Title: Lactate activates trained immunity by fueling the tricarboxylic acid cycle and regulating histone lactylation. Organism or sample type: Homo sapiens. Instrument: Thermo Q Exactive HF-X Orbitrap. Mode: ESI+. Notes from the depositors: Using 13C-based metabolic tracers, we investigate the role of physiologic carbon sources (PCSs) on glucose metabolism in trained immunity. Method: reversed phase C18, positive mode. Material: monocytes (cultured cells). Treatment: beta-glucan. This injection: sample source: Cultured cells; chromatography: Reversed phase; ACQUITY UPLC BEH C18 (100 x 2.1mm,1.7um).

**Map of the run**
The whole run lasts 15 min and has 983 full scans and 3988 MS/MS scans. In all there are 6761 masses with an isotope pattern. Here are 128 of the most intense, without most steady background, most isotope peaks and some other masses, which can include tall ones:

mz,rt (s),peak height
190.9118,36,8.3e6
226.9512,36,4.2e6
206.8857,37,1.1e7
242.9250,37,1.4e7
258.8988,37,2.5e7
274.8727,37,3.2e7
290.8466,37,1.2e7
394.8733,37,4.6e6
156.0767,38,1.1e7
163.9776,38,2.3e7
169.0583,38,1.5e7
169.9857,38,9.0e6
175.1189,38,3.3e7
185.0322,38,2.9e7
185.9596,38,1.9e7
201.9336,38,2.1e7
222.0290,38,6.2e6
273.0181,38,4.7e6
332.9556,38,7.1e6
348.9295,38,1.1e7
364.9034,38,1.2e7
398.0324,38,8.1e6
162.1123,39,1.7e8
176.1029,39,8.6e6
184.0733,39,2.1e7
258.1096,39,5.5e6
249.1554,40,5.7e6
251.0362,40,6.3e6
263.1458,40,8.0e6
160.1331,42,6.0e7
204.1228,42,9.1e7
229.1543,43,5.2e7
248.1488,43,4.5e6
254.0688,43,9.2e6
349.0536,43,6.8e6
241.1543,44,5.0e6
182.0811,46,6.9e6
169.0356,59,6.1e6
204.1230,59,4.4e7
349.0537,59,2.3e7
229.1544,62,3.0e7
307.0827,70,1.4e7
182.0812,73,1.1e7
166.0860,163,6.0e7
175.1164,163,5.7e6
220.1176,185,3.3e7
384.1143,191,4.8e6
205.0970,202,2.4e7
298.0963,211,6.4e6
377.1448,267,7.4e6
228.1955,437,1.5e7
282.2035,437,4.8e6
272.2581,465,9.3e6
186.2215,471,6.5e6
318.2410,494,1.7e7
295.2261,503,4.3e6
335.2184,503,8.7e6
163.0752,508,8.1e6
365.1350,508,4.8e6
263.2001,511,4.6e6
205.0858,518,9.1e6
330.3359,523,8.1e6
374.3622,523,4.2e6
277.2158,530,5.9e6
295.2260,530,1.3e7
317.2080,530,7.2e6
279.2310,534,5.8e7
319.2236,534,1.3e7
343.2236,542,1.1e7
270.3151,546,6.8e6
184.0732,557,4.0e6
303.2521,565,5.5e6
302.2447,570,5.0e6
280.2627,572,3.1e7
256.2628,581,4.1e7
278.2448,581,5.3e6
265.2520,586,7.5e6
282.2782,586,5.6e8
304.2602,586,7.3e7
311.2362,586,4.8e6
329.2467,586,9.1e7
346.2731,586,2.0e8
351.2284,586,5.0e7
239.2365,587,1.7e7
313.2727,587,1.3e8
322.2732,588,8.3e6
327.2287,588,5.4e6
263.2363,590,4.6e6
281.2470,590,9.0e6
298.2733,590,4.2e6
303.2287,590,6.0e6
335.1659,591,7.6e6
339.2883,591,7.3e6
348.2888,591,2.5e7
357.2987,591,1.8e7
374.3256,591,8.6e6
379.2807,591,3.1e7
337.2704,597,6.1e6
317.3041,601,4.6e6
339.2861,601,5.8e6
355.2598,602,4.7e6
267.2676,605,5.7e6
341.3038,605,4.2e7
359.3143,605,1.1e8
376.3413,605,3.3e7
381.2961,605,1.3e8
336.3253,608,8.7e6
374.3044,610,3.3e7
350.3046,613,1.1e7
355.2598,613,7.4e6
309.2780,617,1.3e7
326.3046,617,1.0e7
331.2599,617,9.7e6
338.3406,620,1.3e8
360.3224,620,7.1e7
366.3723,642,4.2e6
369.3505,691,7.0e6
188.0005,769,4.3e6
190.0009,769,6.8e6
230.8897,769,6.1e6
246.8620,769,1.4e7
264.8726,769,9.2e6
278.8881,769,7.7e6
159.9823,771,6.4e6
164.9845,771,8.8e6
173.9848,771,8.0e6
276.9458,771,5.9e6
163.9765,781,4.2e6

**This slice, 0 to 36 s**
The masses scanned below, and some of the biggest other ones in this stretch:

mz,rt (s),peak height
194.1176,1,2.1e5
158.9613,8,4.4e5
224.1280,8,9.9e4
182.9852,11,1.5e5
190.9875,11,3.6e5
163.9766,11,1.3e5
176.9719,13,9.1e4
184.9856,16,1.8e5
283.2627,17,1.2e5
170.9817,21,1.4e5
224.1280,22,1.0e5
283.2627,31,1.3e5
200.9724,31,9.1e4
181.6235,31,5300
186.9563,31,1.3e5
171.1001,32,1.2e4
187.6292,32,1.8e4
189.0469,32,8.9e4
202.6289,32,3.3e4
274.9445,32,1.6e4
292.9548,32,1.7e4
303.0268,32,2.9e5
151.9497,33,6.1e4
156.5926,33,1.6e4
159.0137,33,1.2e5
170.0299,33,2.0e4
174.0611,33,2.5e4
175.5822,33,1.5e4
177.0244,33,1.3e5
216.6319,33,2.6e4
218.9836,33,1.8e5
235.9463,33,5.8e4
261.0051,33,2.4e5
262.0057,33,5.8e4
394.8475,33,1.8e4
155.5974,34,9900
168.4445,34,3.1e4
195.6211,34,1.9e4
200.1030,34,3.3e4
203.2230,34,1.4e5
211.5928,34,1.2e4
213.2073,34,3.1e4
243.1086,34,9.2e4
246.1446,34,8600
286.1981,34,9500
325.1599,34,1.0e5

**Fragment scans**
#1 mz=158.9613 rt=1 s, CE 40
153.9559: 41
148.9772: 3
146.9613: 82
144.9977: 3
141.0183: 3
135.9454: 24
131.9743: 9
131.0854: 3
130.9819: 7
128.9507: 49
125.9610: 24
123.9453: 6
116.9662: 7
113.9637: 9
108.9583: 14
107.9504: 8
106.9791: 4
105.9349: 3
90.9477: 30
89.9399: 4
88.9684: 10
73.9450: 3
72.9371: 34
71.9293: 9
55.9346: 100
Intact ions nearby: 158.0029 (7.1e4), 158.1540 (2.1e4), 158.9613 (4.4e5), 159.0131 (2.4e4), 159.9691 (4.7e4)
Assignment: Likely salt cluster ion.

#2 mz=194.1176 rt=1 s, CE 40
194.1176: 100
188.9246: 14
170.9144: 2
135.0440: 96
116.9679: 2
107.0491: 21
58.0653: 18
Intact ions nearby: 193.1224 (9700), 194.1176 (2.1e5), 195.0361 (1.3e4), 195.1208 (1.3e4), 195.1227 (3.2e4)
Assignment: Losses from the precursor: C3H9N to 135.0440. Tentatively (4-carboxyphenyl)methyl-trimethylazanium, C[N+](C)(C)Cc1ccc(C(=O)O)cc1 (C11H16NO2, [M]+).
Possible structures for C11H16NO2 [M]+ (probability): (4-carboxyphenyl)methyl-trimethylazanium, C[N+](C)(C)Cc1ccc(C(=O)O)cc1 56%; (3-carboxyphenyl)methyl-trimethylazanium, C[N+](C)(C)Cc1cccc(C(=O)O)c1 6%; none of these 38%

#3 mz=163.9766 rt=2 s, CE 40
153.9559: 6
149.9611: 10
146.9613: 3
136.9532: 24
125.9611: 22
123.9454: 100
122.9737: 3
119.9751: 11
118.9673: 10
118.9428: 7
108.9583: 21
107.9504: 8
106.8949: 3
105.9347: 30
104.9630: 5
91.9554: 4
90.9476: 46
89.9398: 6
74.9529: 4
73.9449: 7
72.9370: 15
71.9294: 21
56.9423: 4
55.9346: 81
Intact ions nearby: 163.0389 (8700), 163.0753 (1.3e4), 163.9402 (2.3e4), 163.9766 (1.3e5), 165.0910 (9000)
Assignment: Likely inorganic or metal-containing ion.

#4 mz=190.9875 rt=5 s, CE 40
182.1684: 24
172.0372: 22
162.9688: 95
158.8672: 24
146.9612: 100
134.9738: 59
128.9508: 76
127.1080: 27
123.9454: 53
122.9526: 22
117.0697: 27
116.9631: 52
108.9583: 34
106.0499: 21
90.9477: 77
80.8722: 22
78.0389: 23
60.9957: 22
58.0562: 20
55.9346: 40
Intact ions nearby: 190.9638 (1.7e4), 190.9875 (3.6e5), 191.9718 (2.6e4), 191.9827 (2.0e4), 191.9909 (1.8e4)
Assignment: Likely inorganic or metal-containing ion.

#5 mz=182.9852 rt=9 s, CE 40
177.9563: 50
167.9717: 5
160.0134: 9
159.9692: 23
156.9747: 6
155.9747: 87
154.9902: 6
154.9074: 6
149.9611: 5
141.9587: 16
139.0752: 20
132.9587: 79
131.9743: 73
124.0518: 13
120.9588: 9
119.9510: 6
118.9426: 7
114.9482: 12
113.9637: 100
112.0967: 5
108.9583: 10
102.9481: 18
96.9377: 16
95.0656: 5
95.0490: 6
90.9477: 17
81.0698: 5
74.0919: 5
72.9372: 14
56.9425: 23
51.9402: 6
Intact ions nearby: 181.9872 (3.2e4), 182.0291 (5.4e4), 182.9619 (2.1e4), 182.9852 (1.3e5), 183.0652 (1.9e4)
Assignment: Likely inorganic or metal-containing ion.

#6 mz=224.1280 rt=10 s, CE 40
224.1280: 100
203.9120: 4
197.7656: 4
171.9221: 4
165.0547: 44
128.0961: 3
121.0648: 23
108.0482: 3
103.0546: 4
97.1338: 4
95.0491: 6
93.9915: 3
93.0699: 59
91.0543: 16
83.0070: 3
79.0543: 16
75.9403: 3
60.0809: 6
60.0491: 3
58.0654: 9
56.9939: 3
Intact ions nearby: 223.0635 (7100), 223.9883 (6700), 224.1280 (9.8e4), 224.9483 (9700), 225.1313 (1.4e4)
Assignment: The ion is C12H18NO3+.
Possible structures for C12H18NO3 [M]+ (probability): tyrosine betaine, C[N+](C)(C)C(Cc1ccc(O)cc1)C(=O)O 10%; C[N+](C)(C)CC(OC(=O)O)c1ccccc1 (in silico) 5%; none of these 85%

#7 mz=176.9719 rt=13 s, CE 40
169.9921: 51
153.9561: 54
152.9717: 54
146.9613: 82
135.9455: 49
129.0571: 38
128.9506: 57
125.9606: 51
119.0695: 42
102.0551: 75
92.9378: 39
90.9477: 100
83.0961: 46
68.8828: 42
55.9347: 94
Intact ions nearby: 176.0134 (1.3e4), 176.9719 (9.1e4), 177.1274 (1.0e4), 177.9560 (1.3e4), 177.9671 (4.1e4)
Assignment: Likely inorganic or metal-containing ion.

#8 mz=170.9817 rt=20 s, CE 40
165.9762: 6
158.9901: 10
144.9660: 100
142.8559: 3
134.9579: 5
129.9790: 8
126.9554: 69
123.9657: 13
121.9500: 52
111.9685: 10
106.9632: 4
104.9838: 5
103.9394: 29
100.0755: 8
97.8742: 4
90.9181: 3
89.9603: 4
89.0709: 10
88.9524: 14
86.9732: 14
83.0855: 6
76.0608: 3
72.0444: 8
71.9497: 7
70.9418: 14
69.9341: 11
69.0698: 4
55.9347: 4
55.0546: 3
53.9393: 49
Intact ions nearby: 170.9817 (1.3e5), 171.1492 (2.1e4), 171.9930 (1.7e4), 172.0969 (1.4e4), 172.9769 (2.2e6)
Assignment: Likely inorganic or metal-containing ion.

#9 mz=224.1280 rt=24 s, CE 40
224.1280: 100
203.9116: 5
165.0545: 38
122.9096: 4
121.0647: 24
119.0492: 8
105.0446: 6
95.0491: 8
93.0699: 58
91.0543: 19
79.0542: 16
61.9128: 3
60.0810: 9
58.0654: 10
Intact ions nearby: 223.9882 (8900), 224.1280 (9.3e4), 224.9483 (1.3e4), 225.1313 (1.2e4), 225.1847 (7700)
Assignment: The ion is C12H18NO3+.
Possible structures for C12H18NO3 [M]+ (probability): tyrosine betaine, C[N+](C)(C)C(Cc1ccc(O)cc1)C(=O)O 10%; C[N+](C)(C)CC(OC(=O)O)c1ccccc1 (in silico) 5%; none of these 85%

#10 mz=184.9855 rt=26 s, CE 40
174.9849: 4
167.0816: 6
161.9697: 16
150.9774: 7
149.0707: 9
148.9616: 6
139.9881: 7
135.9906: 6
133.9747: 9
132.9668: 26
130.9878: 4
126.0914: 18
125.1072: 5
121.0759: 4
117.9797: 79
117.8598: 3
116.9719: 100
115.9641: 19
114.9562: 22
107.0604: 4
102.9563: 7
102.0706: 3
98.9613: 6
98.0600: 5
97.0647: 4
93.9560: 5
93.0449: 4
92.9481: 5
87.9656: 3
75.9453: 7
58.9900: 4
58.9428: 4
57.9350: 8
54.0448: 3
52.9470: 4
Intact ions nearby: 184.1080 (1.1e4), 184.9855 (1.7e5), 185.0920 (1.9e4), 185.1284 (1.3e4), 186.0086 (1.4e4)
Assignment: Likely inorganic or metal-containing ion.

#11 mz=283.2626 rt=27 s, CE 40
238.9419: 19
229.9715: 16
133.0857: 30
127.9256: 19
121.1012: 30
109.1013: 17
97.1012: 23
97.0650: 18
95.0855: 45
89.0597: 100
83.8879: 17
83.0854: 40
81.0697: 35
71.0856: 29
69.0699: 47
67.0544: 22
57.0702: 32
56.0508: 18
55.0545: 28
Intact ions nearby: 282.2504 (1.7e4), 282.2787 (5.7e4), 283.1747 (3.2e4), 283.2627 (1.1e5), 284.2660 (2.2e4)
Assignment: Assigned ions: 121.1012 C9H13+, 95.0855 C7H11+, 83.0854 C6H11+, 81.0697 C6H9+, 69.0699 C5H9+, 57.0702 C4H9+. The ion is C18H35O2+.

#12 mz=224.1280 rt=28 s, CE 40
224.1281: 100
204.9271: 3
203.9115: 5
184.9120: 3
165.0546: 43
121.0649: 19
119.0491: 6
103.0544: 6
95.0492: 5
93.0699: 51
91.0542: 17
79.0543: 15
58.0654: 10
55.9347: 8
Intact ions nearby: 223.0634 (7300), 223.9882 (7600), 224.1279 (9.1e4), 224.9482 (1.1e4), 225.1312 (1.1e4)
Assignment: The ion is C12H18NO3+.
Possible structures for C12H18NO3 [M]+ (probability): tyrosine betaine, C[N+](C)(C)C(Cc1ccc(O)cc1)C(=O)O 10%; C[N+](C)(C)CC(OC(=O)O)c1ccccc1 (in silico) 5%; none of these 85%

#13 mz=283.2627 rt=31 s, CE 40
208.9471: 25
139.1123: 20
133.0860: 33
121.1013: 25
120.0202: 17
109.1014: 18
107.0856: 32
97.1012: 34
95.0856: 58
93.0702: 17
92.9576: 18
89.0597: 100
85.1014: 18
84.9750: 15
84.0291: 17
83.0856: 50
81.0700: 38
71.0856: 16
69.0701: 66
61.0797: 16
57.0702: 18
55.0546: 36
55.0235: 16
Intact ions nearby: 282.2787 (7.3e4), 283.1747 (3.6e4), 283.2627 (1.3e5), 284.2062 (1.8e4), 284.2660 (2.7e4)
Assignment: The ion is C18H35O2+.

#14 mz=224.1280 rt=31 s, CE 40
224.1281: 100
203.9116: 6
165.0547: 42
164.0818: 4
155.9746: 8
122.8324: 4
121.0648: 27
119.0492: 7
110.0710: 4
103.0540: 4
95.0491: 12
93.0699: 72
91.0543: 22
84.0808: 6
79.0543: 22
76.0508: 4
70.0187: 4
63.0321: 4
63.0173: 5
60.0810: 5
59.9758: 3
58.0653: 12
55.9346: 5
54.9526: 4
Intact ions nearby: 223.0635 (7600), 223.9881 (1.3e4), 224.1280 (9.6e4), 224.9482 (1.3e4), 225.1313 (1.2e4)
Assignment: Assigned ions: 165.0547 C9H9O3+, 121.0648 C8H9O+, 93.0699 C7H9+, 91.0543 C7H7+, 79.0543 C6H7+, 58.0653 C3H8N+. The ion is C12H18NO3+.
Possible structures for C12H18NO3 [M]+ (probability): tyrosine betaine, C[N+](C)(C)C(Cc1ccc(O)cc1)C(=O)O 10%; C[N+](C)(C)CC(OC(=O)O)c1ccccc1 (in silico) 5%; none of these 85%

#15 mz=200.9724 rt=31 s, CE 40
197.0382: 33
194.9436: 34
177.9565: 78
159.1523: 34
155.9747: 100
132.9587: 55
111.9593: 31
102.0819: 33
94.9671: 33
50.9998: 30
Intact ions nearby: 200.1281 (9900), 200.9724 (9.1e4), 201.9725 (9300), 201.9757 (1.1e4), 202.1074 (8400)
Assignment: Likely inorganic or metal-containing ion.

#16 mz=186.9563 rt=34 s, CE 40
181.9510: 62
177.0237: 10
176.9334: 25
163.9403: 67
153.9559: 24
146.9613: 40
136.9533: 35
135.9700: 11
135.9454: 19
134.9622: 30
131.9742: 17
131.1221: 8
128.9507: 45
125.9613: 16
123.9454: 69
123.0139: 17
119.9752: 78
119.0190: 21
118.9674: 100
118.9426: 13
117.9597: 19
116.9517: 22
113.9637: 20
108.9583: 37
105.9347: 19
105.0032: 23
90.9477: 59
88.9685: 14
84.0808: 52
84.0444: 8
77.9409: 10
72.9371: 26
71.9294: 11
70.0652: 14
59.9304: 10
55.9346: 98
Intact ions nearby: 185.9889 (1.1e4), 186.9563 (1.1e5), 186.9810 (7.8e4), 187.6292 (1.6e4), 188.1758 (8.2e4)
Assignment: Likely inorganic or metal-containing ion. The spectrum may be mixed.

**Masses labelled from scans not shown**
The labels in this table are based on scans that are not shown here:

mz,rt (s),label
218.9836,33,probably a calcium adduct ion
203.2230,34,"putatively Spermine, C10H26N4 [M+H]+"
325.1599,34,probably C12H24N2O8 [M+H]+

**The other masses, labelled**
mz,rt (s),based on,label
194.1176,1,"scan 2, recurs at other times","tentatively (4-carboxyphenyl)methyl-trimethylazanium, C11H16NO2 [M]+, usually a lab contaminant (perhaps background, or a peak's tail)"
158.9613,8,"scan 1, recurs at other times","probably a salt cluster ion (perhaps background, or a peak's tail)"
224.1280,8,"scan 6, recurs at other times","C12H18NO3+ (perhaps background, or a peak's tail)"
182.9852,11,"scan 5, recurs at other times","probably an inorganic or metal-containing ion (perhaps background, or a peak's tail)"
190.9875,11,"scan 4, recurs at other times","probably an inorganic or metal-containing ion (perhaps background, or a peak's tail)"
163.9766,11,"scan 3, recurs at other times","probably an inorganic or metal-containing ion (perhaps background, or a peak's tail)"
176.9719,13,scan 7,probably an inorganic or metal-containing ion
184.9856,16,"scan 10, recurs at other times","probably an inorganic or metal-containing ion (perhaps background, or a peak's tail)"
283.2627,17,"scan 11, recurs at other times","C18H35O2+ (perhaps background, or a peak's tail)"
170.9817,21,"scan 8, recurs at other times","probably an inorganic or metal-containing ion (perhaps background, or a peak's tail)"
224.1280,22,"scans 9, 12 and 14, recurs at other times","C12H18NO3+ (perhaps background, or a peak's tail)"
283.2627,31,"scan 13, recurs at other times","C18H35O2+ (perhaps background, or a peak's tail)"
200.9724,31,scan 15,probably an inorganic or metal-containing ion
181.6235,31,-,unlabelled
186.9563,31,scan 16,probably an inorganic or metal-containing ion
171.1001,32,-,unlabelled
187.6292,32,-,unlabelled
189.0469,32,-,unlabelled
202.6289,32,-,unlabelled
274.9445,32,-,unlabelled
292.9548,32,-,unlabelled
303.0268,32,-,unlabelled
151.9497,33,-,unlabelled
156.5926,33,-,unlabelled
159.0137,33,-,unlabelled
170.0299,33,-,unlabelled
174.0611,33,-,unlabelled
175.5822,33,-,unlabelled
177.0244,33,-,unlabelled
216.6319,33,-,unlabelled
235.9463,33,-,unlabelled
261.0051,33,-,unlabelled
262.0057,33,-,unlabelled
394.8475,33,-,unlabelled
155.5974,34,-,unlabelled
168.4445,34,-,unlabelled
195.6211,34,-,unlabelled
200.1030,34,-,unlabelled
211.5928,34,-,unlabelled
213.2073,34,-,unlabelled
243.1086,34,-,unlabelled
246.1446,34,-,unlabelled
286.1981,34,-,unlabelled